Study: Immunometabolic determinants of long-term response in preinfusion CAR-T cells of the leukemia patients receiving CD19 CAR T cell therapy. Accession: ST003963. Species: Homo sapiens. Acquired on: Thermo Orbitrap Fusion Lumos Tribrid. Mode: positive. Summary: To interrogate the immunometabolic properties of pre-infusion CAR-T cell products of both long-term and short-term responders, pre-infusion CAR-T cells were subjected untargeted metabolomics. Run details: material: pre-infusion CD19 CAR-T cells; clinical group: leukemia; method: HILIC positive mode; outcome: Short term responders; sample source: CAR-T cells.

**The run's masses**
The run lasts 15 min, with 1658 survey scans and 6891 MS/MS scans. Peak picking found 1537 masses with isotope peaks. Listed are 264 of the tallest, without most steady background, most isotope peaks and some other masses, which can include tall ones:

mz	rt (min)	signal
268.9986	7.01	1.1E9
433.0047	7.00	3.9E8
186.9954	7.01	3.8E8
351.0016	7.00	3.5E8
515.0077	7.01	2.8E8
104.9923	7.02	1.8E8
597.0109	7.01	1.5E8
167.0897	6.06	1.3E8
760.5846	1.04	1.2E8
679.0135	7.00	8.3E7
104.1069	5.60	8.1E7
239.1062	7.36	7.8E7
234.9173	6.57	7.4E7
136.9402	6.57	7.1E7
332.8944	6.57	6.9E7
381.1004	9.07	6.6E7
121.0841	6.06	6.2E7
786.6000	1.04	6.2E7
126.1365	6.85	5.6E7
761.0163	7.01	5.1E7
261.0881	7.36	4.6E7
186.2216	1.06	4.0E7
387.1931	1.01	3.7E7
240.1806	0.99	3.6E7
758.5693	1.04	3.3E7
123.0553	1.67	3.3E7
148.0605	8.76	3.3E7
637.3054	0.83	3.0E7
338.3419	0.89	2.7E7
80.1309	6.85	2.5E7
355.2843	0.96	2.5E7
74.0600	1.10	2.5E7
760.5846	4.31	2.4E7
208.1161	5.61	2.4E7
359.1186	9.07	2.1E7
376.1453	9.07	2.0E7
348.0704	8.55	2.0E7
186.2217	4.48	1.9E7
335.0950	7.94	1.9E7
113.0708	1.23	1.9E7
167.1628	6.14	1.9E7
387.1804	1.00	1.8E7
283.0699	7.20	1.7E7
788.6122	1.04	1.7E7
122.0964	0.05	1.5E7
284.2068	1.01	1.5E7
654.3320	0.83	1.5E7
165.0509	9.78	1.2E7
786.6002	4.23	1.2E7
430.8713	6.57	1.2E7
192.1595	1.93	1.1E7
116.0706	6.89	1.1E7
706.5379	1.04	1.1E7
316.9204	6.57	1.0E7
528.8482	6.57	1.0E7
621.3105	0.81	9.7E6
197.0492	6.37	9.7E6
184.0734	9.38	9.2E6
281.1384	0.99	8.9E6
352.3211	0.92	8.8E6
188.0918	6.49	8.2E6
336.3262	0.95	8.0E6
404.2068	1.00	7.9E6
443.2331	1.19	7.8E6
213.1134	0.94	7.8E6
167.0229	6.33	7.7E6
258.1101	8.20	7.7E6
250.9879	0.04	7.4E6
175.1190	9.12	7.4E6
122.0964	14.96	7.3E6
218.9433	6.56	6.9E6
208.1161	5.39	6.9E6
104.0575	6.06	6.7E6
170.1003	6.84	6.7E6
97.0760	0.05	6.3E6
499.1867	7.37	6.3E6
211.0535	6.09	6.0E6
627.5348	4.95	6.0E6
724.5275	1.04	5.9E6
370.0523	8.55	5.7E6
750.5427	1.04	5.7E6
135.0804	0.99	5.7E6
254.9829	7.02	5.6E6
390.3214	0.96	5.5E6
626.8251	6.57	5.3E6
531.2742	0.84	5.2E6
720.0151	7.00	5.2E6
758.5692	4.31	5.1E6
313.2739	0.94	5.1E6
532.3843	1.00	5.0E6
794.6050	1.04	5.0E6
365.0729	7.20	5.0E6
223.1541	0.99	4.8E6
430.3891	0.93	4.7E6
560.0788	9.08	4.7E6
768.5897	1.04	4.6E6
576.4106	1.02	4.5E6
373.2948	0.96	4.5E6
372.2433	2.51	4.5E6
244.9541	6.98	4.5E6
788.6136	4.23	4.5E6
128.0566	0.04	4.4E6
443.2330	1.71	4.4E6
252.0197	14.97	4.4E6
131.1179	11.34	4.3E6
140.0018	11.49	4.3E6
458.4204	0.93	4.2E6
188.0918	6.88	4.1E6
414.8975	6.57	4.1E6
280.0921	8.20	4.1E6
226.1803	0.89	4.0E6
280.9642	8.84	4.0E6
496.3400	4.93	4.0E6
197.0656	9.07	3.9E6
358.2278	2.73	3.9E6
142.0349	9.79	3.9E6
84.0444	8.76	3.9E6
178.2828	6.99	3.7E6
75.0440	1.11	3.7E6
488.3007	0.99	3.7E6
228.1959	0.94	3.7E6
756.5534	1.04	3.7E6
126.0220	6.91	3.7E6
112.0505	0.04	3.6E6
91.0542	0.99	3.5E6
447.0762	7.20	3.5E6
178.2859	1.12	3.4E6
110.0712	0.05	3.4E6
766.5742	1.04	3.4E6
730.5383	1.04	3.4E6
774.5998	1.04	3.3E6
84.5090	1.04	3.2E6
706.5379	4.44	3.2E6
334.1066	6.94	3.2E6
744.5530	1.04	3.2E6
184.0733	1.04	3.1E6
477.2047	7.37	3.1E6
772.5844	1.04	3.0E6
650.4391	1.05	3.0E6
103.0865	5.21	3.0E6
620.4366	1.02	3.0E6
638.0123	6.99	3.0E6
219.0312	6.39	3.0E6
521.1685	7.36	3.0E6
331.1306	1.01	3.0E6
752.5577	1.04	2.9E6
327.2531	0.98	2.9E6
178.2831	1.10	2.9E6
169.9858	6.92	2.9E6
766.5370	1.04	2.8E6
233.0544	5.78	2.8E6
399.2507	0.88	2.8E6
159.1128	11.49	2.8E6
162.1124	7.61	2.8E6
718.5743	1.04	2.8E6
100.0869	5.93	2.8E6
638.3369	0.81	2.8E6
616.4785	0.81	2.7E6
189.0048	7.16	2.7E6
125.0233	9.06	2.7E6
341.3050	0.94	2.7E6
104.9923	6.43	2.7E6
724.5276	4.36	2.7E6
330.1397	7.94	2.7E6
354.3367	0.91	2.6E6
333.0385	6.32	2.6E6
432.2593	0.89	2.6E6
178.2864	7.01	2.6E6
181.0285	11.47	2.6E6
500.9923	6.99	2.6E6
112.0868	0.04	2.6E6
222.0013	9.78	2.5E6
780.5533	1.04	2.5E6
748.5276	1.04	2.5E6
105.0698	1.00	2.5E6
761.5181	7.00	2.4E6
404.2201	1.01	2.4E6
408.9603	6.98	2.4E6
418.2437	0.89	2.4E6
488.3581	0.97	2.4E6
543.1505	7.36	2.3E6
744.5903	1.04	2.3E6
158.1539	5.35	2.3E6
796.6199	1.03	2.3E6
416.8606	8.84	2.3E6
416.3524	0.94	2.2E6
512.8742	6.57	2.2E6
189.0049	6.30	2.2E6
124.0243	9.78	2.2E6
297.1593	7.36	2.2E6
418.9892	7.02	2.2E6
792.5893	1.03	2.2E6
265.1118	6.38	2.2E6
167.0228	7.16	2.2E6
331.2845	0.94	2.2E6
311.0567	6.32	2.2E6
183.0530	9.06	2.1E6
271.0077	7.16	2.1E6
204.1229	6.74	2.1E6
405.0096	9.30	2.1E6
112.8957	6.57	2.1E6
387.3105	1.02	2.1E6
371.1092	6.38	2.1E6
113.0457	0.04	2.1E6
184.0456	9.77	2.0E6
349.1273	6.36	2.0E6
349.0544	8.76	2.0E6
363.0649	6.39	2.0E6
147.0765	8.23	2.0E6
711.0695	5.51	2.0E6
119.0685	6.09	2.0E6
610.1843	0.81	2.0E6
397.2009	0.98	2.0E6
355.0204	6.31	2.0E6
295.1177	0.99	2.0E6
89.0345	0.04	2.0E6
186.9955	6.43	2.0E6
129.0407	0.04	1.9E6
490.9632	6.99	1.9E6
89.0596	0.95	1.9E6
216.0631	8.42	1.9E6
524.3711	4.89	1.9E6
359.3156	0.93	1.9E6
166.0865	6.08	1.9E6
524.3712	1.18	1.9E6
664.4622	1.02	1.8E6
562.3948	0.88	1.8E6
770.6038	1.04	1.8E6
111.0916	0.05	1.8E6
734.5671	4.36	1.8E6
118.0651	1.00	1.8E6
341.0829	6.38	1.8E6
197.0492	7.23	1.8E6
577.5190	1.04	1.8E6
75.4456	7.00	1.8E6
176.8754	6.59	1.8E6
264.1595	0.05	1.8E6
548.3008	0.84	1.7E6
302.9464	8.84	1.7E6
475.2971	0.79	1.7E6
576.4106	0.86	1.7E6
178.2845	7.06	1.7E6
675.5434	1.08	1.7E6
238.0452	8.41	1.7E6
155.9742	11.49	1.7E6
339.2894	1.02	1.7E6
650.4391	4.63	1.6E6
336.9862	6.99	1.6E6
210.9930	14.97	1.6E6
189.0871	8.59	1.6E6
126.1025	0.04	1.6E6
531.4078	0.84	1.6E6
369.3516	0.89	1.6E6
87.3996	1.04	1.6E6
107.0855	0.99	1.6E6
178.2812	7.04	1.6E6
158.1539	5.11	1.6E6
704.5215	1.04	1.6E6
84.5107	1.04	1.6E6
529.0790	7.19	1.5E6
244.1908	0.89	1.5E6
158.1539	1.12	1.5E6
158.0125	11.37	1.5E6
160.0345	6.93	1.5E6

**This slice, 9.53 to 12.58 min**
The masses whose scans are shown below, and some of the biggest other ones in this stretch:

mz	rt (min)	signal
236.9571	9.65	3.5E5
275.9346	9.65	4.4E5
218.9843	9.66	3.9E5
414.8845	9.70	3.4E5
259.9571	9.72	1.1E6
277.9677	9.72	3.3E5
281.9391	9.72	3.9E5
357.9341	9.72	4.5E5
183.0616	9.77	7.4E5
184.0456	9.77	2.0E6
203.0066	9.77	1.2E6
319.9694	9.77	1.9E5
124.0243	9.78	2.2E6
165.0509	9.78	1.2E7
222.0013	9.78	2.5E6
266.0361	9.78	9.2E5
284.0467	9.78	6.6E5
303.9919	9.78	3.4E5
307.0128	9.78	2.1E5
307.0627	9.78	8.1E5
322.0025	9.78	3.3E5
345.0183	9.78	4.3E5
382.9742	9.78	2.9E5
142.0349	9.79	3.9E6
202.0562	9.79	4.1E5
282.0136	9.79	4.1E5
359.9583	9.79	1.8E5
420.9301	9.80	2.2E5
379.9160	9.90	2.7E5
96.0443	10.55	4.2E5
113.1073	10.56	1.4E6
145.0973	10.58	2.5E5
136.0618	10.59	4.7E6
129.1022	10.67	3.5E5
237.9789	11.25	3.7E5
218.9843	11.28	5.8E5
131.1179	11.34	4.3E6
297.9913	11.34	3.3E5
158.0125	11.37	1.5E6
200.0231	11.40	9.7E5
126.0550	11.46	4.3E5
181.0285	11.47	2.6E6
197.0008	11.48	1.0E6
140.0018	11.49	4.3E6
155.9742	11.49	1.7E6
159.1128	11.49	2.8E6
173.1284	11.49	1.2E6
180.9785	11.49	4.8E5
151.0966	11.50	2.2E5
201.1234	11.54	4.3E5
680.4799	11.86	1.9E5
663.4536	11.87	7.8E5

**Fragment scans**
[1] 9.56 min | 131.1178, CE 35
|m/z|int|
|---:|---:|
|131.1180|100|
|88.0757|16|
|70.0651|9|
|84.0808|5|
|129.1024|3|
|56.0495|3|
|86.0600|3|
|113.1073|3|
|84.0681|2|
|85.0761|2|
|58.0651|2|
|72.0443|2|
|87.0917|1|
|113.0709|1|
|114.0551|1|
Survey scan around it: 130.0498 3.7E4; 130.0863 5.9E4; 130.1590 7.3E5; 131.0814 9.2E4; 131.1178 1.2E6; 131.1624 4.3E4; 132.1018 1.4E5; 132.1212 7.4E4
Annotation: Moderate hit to 1-Piperazineethanol, OCCN1CCNCC1; C6H14N2O as [M+H]+. The formula is firmer than the structure.

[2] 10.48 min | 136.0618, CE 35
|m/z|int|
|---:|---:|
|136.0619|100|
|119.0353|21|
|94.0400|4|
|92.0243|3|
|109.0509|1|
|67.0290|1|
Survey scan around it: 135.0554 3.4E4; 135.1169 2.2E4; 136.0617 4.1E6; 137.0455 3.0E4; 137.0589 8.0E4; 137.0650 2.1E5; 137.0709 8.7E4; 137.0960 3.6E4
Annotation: Adenine, C5H5N5, [M+H]+, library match (level 2). SMILES Nc1ncnc2[nH]cnc12. Compound class: Imidazopyrimidines.

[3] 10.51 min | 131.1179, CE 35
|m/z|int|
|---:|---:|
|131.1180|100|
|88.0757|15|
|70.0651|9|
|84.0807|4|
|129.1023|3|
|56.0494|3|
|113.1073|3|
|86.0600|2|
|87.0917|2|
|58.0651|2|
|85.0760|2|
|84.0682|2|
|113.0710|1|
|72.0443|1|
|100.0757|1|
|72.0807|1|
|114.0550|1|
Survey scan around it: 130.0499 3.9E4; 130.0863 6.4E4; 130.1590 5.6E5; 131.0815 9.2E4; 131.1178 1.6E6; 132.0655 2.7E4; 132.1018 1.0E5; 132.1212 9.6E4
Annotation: Tentative: 1-Piperazineethanol (C6H14N2O, [M+H]+), OCCN1CCNCC1, or a close isomer.

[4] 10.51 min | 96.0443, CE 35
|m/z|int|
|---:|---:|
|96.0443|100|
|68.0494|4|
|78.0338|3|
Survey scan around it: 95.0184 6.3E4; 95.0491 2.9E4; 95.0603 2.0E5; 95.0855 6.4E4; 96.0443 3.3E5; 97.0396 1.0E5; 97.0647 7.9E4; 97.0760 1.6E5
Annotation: The ion is C5H6NO+.

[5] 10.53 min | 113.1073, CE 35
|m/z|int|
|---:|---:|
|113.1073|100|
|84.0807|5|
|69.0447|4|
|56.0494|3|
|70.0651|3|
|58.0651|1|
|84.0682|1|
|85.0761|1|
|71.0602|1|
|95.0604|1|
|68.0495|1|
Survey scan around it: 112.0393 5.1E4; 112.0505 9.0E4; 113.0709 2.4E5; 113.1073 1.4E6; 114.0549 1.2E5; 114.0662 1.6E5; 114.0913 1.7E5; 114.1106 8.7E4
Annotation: [M+H]+ of C6H12N2. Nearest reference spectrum 1,4-Diazabicyclo[2.2.2]octane, C1CN2CCN1CC2; the fit is partial, so an isomer is as likely.

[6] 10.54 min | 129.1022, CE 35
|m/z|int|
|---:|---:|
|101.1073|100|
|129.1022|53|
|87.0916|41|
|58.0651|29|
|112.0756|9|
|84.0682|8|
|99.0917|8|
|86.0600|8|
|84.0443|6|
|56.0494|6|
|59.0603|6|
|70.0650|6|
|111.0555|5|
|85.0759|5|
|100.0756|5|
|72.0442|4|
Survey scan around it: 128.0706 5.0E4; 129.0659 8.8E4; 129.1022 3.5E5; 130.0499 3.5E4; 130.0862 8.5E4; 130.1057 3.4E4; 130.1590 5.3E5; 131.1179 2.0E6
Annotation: Ion C6H13N2O+, likely [M+H]+ of C6H12N2O; structure open.
Possible structures for C6H12N2O [M+H]+ (probability): 4-methylpiperazine-1-carbaldehyde, CN1CCN(C=O)CC1 35%; 1-Acetylpiperazine, CC(=O)N1CCNCC1 4%; other 61%

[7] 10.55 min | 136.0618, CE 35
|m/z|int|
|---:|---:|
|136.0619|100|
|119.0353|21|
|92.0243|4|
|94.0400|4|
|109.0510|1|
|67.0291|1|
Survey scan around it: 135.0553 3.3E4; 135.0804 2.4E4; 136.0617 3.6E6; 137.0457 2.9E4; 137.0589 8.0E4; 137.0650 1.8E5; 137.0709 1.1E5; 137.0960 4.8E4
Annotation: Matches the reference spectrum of Adenine. Formula C5H5N5, ion [M+H]+, structure n1cnc(N)c2nc[nH]c12. Compound class: Organoheterocyclic compounds > Imidazopyrimidines.

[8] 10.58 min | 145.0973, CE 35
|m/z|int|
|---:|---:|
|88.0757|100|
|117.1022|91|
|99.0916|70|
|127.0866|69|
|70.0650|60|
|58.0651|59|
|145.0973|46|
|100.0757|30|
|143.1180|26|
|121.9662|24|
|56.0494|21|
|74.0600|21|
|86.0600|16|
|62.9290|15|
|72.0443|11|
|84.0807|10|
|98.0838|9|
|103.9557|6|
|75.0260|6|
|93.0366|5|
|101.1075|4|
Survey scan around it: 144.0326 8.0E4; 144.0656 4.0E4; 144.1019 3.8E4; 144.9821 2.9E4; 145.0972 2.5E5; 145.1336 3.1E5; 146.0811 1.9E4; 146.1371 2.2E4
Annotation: Ion C6H13N2O2+, likely [M+H]+ of C6H12N2O2; structure open. Class: Carboxylic acids and derivatives.
Possible structures for C6H12N2O2 [M+H]+ (probability): 1-(2-hydroxyethyl)piperazin-2-one, O=C1CNCCN1CCO 34%; 4-(2-hydroxyethyl)piperazin-2-one, O=C1CN(CCO)CCN1 10%; other 56%

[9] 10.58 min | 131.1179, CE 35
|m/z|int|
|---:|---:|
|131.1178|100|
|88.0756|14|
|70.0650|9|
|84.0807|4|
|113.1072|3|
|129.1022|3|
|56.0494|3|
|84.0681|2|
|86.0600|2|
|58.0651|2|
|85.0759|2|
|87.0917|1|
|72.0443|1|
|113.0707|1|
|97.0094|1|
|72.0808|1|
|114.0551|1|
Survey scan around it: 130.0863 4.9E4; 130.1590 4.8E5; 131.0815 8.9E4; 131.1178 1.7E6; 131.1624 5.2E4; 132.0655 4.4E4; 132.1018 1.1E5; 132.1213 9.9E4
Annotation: [M+H]+ of C6H14N2O. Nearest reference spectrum 1-Piperazineethanol, OCCN1CCNCC1; the fit is partial, so an isomer is as likely.

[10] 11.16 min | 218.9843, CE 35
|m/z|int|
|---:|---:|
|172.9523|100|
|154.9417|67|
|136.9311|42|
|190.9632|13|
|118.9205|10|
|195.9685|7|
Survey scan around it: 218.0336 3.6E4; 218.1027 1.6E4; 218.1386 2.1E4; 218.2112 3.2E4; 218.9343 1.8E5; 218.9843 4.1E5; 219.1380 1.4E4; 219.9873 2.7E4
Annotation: Likely inorganic or metal-containing ion.

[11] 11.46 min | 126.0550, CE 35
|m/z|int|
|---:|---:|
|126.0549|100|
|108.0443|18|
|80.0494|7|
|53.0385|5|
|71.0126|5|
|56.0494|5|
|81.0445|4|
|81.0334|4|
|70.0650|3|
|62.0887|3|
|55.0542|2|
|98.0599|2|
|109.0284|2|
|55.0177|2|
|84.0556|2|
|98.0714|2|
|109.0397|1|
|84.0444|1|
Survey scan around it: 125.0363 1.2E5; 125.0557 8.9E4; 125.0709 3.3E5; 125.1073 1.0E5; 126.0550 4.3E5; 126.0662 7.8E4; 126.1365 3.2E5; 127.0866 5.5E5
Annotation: Neutral losses: H2O to 108.0443, CH2O2 to 80.0494. Ion C6H8NO2+, likely [M+H]+ of C6H7NO2; structure open. The spectrum may be mixed.
Possible structures for C6H7NO2 [M+H]+ (probability): 4-Aminocatechol, Nc1ccc(O)c(O)c1 13%; 3-aminobenzene-1,2-diol, Nc1cccc(O)c1O 3%; 4-aminobenzene-1,3-diol, Nc1ccc(O)cc1O 3%; other 81%

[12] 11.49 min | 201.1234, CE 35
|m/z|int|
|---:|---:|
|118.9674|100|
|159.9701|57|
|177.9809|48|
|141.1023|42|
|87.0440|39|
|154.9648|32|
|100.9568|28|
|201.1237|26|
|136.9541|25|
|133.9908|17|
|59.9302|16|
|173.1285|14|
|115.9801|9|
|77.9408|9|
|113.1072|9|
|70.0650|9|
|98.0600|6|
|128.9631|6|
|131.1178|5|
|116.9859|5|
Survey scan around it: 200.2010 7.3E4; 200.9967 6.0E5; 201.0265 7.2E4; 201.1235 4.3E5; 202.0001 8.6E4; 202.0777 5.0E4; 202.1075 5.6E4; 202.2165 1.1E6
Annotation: Neutral losses: C2H4O2 to 141.1023. Tentative composition C9H17N2O3+. Much of the strong signal is not assigned to this ion. The spectrum may be mixed.

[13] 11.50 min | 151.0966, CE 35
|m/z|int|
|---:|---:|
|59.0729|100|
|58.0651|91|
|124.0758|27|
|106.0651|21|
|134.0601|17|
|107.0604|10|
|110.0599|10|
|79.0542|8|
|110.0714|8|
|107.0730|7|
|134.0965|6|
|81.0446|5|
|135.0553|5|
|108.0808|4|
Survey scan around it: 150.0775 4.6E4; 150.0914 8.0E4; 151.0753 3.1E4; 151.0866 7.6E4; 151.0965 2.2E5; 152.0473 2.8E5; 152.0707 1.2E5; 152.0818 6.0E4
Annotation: Small ions: 110.0714 C5H8N3+, 107.0604 C6H7N2+, 106.0651 C7H8N+, 58.0651 C3H8N+.

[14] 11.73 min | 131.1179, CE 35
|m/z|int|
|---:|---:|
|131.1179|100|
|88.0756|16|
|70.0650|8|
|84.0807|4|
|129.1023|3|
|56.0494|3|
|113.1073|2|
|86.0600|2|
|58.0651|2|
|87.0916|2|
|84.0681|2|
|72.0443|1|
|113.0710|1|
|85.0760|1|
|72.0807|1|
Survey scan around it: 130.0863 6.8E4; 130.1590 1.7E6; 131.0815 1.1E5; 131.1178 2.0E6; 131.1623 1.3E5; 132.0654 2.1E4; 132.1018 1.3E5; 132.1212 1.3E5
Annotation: Formula C6H14N2O, ion [M+H]+. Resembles 1-Piperazineethanol (OCCN1CCNCC1) but not peak for peak; possibly an isomer.

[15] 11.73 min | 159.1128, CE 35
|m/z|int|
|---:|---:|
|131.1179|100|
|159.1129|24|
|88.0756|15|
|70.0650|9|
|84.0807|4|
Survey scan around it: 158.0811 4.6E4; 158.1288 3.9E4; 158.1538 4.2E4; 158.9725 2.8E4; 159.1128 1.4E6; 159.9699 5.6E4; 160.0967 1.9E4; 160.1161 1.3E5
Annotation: The ion is C7H15N2O2+. Class: Diazinanes.

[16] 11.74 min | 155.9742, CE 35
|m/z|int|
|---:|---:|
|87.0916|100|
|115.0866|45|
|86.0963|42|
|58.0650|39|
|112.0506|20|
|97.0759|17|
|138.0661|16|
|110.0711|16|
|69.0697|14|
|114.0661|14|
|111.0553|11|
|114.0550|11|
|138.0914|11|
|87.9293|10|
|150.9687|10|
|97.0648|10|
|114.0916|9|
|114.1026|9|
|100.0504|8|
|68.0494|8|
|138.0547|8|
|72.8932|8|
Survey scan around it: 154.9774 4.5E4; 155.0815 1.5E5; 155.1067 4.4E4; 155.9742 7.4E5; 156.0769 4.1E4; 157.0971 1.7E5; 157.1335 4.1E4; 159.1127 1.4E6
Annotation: Not annotated.

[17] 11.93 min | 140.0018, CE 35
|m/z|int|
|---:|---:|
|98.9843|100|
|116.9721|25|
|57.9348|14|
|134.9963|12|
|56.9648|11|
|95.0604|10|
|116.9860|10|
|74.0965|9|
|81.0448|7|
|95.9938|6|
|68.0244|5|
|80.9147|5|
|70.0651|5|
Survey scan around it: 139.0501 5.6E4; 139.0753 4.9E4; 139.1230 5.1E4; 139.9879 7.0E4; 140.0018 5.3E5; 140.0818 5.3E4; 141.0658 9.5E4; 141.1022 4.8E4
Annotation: Likely inorganic or metal-containing ion.

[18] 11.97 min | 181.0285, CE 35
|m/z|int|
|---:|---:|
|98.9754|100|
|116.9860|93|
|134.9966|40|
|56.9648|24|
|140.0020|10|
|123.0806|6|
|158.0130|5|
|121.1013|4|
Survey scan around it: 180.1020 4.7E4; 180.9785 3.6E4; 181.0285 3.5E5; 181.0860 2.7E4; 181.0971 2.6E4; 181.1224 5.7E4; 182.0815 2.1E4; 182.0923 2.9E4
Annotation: Likely inorganic or metal-containing ion.

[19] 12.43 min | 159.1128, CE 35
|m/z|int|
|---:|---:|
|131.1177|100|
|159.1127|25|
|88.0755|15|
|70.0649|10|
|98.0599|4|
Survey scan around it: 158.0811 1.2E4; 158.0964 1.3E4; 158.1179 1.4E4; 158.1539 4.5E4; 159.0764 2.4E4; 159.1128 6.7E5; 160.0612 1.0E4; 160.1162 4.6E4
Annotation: The ion is C7H15N2O2+. Class: Diazinanes.

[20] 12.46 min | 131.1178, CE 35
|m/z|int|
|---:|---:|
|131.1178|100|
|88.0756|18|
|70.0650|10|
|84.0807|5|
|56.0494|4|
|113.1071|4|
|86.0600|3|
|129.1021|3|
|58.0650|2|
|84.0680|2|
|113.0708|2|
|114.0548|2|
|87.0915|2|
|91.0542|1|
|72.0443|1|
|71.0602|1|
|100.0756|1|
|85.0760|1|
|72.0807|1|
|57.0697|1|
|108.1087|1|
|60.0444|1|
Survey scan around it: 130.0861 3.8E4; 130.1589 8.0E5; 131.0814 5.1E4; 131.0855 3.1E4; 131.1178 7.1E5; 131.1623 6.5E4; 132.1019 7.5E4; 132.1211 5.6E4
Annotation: Formula C6H14N2O, ion [M+H]+. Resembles 1-Piperazineethanol (OCCN1CCNCC1) but not peak for peak; possibly an isomer.

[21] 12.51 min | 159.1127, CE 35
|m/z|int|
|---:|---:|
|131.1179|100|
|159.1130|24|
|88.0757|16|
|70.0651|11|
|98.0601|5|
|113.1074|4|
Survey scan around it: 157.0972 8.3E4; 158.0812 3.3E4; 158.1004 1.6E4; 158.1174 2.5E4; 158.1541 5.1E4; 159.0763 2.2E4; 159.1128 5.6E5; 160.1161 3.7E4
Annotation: The ion is C7H15N2O2+. Class: Diazinanes.

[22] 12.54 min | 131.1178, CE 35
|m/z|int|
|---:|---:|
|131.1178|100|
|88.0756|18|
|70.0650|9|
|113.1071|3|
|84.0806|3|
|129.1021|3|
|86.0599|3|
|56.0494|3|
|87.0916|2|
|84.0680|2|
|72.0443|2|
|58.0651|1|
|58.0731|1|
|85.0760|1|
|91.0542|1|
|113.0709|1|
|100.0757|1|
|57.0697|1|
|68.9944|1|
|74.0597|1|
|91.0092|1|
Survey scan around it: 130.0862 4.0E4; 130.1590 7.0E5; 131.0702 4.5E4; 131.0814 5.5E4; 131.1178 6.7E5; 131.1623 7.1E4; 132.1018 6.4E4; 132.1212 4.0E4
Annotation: C6H14N2O, [M+H]+: 1-Piperazineethanol or an isomer (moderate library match). OCCN1CCNCC1

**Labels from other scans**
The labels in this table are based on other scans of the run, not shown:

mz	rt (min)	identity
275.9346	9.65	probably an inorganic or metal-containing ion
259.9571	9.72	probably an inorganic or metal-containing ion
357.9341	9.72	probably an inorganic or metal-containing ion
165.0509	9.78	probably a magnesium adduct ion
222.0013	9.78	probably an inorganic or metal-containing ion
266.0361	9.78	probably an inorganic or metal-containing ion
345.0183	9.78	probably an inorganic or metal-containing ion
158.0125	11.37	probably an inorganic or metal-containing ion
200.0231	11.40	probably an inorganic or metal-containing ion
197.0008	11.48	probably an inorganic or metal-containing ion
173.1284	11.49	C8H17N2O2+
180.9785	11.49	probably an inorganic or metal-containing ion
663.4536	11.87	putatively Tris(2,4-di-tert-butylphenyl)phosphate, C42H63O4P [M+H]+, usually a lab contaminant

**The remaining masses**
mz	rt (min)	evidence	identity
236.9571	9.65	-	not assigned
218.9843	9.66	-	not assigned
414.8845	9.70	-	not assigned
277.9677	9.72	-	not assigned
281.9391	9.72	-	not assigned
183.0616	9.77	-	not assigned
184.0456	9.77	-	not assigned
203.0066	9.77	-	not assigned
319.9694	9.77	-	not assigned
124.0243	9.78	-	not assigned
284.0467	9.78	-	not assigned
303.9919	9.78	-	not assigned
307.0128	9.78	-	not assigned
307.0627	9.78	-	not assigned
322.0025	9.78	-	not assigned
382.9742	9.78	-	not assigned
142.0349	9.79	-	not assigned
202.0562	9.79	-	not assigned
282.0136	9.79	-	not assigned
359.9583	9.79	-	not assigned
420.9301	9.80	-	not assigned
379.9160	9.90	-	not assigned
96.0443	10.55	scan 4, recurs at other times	C5H6NO+ (perhaps background, or a peak's tail)
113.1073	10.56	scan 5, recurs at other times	tentatively 1,4-Diazabicyclo[2.2.2]octane or an isomer, C6H12N2 [M+H]+, usually a lab contaminant (perhaps background, or a peak's tail)
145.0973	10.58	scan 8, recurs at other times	probably C6H12N2O2 [M+H]+ (perhaps background, or a peak's tail)
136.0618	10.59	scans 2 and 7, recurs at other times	putatively Adenine, C5H5N5 [M+H]+ (perhaps background, or a peak's tail)
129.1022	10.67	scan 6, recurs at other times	probably C6H12N2O [M+H]+ (perhaps background, or a peak's tail)
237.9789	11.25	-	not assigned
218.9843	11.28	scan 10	probably an inorganic or metal-containing ion
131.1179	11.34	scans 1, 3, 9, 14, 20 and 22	tentatively 1-Piperazineethanol or an isomer, C6H14N2O [M+H]+, usually a lab contaminant
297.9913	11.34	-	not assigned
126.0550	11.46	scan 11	probably C6H7NO2 [M+H]+ (the spectrum may be mixed)
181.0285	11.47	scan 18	probably an inorganic or metal-containing ion
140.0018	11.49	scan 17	probably an inorganic or metal-containing ion
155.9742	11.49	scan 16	not assigned
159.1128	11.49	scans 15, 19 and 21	C7H15N2O2+
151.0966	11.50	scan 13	not assigned
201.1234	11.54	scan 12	tentatively C9H17N2O3+ (the spectrum may be mixed)
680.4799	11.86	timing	probably [M+NH4]+ of the molecule that gives 663.4536 (putatively Tris(2,4-di-tert-butylphenyl)phosphate), usually a lab contaminant

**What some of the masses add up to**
- At 11.87 min, 2 masses probably come from one molecule, putatively Tris(2,4-di-tert-butylphenyl)phosphate (C42H63O4P), usually a lab contaminant: 663.4536 [M+H]+ and 680.4799 [M+NH4]+.